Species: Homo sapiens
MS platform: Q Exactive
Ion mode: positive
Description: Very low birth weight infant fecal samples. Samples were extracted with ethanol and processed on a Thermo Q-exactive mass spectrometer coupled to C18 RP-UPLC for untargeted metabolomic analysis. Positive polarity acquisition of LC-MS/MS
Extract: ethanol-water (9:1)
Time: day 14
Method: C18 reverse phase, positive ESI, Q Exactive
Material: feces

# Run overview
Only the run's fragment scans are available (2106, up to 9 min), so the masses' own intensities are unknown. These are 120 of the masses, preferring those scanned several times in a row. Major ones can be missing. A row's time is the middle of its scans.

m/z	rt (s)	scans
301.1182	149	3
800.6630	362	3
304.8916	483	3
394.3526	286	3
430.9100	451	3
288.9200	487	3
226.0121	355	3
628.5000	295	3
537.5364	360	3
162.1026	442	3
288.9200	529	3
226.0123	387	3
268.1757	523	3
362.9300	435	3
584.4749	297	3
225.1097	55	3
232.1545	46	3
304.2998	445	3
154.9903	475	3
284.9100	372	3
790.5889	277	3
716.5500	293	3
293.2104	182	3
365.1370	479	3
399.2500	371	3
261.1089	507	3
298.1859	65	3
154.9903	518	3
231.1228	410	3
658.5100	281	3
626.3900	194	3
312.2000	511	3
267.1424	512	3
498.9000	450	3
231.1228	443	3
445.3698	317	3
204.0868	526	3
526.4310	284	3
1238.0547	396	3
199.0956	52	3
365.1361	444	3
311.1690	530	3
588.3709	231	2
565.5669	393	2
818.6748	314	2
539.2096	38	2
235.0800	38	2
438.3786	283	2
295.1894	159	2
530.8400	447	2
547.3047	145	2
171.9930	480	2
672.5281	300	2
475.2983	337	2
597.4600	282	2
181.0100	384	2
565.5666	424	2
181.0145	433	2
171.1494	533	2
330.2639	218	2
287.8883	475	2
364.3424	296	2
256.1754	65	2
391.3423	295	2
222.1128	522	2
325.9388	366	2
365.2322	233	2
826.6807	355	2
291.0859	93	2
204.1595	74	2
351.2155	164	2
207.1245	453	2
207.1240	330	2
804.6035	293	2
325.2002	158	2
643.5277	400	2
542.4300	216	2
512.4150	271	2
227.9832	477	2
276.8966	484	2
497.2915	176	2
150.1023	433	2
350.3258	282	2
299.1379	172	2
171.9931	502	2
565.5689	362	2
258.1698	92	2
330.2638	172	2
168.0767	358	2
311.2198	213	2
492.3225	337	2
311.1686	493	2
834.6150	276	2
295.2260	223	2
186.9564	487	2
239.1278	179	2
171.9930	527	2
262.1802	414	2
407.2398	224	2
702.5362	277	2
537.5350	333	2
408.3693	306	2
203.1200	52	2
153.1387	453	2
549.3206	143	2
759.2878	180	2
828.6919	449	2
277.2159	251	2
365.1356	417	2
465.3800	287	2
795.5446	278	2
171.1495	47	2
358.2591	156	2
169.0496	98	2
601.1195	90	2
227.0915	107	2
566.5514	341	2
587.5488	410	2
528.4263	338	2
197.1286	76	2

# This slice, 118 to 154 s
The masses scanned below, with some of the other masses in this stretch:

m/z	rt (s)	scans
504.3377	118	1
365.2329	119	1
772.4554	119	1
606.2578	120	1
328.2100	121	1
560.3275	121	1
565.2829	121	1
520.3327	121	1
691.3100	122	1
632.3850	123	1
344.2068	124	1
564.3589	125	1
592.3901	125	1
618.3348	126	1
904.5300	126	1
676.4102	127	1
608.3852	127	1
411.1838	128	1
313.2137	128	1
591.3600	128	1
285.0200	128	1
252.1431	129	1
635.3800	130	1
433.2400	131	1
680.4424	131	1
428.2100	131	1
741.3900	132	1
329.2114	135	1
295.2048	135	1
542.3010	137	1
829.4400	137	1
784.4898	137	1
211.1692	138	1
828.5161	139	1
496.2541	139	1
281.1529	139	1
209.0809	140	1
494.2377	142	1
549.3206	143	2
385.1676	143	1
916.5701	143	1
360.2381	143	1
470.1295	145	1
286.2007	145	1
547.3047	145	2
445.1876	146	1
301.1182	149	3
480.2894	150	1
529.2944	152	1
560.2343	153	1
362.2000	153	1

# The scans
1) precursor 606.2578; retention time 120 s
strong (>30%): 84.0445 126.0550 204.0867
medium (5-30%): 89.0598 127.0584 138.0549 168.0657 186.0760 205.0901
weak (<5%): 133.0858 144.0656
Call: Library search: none. Formula: undetermined. Small ions: 89.0598 C4H9O2+, 84.0445 C4H6NO+. Possible markers: 84.0445 (glutamate or glutamine fragment).

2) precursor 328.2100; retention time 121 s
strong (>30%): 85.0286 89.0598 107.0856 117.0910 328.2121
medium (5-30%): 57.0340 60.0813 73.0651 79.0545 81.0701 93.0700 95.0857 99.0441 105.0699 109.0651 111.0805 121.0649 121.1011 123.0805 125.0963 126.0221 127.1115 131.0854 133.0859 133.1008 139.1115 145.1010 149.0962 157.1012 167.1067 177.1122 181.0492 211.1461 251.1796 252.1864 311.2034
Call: Fragment formulas: 117.0910 C6H13O2+, 107.0856 C8H11+, 85.0286 C4H5O2+. [M+H]+ of CAR 10:2;O, C17H29NO5 (rule-based lipid annotation).

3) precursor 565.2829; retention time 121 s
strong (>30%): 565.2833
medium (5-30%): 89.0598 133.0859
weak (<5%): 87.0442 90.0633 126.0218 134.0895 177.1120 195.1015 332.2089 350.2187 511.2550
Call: Likely formula C24H46O13 ([M+Na]+, ion C24H46NaO13+). Another ion of the same compound would help confirm this.

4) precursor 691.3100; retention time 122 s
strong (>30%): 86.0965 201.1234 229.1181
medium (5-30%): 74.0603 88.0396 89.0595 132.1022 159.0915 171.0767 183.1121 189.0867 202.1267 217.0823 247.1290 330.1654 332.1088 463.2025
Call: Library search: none. Formula: undetermined. Small ions: 159.0915 C10H11N2+, 89.0595 C4H9O2+, 88.0396 C3H6NO2+, 86.0965 C5H12N+, 74.0603 C3H8NO+. Possible markers: 86.0965 (leucine or isoleucine immonium).

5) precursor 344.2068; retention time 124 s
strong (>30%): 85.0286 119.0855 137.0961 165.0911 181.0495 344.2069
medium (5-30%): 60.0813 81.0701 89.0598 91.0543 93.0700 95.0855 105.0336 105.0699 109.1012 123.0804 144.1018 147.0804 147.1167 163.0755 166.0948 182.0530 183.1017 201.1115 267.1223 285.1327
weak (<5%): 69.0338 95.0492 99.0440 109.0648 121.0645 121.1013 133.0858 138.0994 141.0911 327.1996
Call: Peaks explained: 181.0495 C9H9O4+, 165.0911 C10H13O2+, 137.0961 C9H13O+, 119.0855 C9H11+, 85.0286 C4H5O2+, 60.0813 C3H10N+. CAR 10:2;O2, C17H29NO6, [M+H]+; acylcarnitine by its class-specific fragments.

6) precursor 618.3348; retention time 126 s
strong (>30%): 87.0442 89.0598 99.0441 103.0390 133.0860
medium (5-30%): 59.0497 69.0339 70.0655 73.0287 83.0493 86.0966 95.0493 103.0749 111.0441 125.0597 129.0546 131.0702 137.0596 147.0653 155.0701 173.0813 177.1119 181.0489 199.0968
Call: Likely formula C26H48O15 ([M+NH4]+, ion C26H52NO15+). Class: Furofurans.

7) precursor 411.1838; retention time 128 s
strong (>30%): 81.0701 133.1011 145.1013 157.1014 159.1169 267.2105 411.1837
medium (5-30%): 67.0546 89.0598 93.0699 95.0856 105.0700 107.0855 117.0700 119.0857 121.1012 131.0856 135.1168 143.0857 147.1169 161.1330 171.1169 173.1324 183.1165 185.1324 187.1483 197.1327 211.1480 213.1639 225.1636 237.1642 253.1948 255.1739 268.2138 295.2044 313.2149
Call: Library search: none. Ranked ion formulas (unconfirmed): C21H31O6S+, score 0.18; C22H27N4O2S+, score 0.15. Small ions: 159.1169 C12H15+, 157.1014 C12H13+, 145.1013 C11H13+, 133.1011 C10H13+, 81.0701 C6H9+.

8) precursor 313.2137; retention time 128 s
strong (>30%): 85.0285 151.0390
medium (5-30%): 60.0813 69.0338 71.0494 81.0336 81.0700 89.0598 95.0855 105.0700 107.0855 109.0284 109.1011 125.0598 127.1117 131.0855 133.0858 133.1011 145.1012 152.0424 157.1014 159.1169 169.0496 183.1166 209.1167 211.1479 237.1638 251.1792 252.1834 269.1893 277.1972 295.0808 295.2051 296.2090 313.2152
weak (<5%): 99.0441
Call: Tentative composition C16H29N2O4+. A better scan would help confirm this.

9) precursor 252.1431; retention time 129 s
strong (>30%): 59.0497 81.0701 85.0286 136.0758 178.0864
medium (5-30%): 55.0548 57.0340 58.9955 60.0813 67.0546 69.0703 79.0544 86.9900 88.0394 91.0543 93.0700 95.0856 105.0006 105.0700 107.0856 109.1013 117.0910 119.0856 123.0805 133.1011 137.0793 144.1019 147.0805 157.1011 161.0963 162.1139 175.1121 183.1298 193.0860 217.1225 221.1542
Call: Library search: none. Ranked ion formulas (unconfirmed): C10H22NO6+, score 0.55. Small ions: 107.0856 C8H11+, 93.0700 C7H9+, 81.0701 C6H9+, 60.0813 C3H10N+, 59.0497 C3H7O+.

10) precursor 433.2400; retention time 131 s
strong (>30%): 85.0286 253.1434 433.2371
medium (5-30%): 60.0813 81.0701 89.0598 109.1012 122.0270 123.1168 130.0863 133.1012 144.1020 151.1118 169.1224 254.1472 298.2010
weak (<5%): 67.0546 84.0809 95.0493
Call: Likely formula C20H36N2O6S ([M+H]+, ion C20H37N2O6S+).
Ranked candidates for C20H36N2O6S [M+H]+:
  0.14 CCCCCC=CC(CC(=O)OC(CC(=O)[O-])C[N+](C)(C)C)SCC(N)C(=O)O (in silico)
  0.03 CCCCCC=CC(CC(=O)OC(CCC(=O)[O-])[N+](C)(C)C)SCC(N)C(=O)O (in silico)
  0.83 none of these

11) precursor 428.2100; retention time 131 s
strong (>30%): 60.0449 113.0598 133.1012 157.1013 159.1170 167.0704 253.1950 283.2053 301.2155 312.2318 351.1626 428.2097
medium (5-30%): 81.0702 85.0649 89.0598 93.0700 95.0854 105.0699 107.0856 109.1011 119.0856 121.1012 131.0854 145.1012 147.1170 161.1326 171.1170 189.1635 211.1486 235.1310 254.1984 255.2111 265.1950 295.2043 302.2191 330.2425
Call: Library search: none. Ranked ion formulas (unconfirmed): C24H31ClN3O2+, score 0.32. Small ions: 159.1170 C12H15+, 157.1013 C12H13+, 133.1012 C10H13+, 121.1012 C9H13+, 60.0449 C2H6NO+.

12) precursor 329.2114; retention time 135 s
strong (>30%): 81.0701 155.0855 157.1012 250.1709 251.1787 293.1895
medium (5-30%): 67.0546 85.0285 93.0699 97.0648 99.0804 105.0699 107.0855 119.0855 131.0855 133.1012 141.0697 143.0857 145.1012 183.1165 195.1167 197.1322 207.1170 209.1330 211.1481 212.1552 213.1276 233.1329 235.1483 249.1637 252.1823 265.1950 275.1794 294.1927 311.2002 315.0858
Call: The ion is C21H29O3+.

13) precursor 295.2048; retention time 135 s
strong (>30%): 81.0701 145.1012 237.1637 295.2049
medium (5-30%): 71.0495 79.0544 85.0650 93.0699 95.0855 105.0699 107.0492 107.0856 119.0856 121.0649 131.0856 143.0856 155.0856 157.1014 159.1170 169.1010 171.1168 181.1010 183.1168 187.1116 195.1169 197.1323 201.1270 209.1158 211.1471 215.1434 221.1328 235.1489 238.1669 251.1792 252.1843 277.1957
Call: The ion is C21H27O+. Class: Steroids and steroid derivatives.

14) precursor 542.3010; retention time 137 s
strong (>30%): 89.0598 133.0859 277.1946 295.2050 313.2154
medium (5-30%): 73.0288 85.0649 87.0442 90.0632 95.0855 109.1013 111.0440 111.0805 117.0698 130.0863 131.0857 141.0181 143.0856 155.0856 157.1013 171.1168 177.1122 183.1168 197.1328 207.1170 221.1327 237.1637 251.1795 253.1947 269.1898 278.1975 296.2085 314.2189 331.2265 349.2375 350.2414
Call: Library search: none. Formula: undetermined. Small ions: 157.1013 C12H13+, 155.0856 C12H11+, 95.0855 C7H11+, 89.0598 C4H9O2+, 87.0442 C4H7O2+. Possible markers: 89.0598 (polyethylene glycol unit).

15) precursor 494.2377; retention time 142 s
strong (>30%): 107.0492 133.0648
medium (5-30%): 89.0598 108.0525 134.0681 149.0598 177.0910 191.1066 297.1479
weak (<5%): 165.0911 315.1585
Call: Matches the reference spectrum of 1,7-bis(4-hydroxyphenyl)-5-[(2R,3R,4S,5S,6R)-3,4,5-trihydroxy-6-(hydroxymethyl)oxan-2-yl]oxyheptan-3-one. Formula C25H32O9, ion [M+NH4]+, structure O=C(CCc1ccc(O)cc1)CC(CCc1ccc(O)cc1)OC1OC(CO)C(O)C(O)C1O. A positional isomer or stereoisomer could give the same spectrum. (Phenylpropanoids and polyketides > Diarylheptanoids)

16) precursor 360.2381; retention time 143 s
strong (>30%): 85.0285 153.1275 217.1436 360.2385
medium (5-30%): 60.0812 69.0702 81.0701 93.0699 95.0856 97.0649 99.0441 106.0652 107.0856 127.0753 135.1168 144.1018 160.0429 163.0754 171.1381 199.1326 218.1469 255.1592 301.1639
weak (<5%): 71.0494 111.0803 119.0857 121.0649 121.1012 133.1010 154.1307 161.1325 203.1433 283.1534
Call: Lipid: CAR 11:1;O2 (C18H33NO6, [M+H]+). The places of the oxygens and of any double bond are not determined.

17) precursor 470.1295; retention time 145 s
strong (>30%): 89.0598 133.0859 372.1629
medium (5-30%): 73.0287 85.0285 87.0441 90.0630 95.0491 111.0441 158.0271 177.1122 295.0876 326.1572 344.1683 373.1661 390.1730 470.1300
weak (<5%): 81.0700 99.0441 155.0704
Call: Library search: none. Formula: undetermined. Mass differences fit SO3 to 390.1730. Small ions: 89.0598 C4H9O2+, 87.0441 C4H7O2+, 85.0285 C4H5O2+, 73.0287 C3H5O2+. Possible markers: 89.0598 (polyethylene glycol unit).

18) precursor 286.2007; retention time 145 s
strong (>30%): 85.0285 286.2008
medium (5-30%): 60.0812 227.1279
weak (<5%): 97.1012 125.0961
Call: Peaks explained: 227.1279 C12H19O4+, 85.0285 C4H5O2+. The ion is C15H28NO4+. Class: Fatty Acyls.

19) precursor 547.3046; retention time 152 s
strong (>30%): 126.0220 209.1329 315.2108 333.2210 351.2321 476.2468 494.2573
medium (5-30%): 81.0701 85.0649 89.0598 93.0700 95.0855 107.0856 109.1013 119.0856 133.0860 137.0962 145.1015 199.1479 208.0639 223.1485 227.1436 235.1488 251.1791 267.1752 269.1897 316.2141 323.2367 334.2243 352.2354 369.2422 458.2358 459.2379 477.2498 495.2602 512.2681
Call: Peaks explained: 494.2573 C26H40NO6S+, 476.2468 C26H38NO5S+, 315.2108 C16H31N2O2S+, 126.0220 C2H8NO3S+. Likely formula C26H43NO8S ([M+NH4]+, ion C26H47N2O8S+). Class: Steroids and steroid derivatives.
Ranked candidates for C26H43NO8S [M+NH4]+:
  0.22 CC(C=CC(=O)NCCS(=O)(=O)O)C1CCC2C3C(O)C(O)C4CC(O)CCC4(C)C3CC(O)C12C
  0.78 none of these

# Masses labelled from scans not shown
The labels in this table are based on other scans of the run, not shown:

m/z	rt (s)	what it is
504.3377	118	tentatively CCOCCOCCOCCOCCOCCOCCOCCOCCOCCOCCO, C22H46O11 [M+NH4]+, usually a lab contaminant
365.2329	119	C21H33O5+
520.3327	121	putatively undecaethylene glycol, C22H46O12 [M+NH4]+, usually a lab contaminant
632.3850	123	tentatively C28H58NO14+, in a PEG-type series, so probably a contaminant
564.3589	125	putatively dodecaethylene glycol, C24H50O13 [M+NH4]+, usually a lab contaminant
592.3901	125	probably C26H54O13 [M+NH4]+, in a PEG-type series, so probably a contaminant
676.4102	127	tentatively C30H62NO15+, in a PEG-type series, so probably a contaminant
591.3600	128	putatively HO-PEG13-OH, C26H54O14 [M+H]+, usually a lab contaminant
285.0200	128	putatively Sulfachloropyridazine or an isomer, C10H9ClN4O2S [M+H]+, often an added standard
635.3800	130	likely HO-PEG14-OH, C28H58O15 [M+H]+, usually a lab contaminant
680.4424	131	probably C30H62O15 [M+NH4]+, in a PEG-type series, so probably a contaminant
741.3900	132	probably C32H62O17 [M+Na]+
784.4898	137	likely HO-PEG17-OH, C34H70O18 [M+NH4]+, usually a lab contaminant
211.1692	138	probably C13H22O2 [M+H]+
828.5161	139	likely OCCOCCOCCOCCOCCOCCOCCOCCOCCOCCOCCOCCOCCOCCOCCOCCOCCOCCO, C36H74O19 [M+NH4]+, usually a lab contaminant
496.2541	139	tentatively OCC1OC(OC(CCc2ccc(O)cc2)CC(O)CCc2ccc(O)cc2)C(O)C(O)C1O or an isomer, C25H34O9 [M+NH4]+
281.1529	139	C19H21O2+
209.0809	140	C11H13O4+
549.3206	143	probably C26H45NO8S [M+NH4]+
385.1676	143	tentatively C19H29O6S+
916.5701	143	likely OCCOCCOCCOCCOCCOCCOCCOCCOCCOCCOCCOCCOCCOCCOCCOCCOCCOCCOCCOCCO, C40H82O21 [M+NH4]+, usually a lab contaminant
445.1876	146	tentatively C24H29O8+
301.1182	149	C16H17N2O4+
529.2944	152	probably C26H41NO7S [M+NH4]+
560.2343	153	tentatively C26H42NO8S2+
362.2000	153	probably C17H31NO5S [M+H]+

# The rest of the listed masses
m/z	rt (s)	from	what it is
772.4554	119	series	probably a PEG-type polymer or detergent, in a series with steps of C2H4O
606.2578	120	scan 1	not assigned
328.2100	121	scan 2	CAR 10:2;O, C17H29NO5 [M+H]+
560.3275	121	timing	probably [M+NH4]+ of the molecule that gives 565.2829 (C24H46O13)
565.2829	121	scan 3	probably C24H46O13 [M+Na]+
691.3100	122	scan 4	not assigned
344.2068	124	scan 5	CAR 10:2;O2, C17H29NO6 [M+H]+
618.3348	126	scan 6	probably C26H48O15 [M+NH4]+
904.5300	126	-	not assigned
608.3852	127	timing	probably [M+NH4]+ of the molecule that gives 591.3600 (putatively HO-PEG13-OH), usually a lab contaminant
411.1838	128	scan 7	not assigned
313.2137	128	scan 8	tentatively C16H29N2O4+
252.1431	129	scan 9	not assigned
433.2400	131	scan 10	probably C20H36N2O6S [M+H]+
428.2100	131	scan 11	not assigned
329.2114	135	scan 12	C21H29O3+
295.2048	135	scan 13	C21H27O+
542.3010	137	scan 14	not assigned
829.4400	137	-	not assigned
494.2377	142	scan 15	putatively 1,7-bis(4-hydroxyphenyl)-5-[(2R,3R,4S,5S,6R)-3,4,5-trihydroxy-6-(hydroxymethyl)oxan-2-yl]oxyheptan-3-one or an isomer, C25H32O9 [M+NH4]+
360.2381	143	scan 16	CAR 11:1;O2, C18H33NO6 [M+H]+
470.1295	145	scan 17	not assigned
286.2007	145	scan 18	C15H28NO4+
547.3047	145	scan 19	probably C26H43NO8S [M+NH4]+
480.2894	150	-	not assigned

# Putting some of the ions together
- At 121 s, 2 masses probably come from one molecule, C24H46O13: 565.2829 [M+Na]+ and 560.3275 [M+NH4]+.
- At 128 s, 2 masses probably come from one molecule, putatively HO-PEG13-OH (C26H54O14), usually a lab contaminant: 591.3600 [M+H]+ and 608.3852 [M+NH4]+.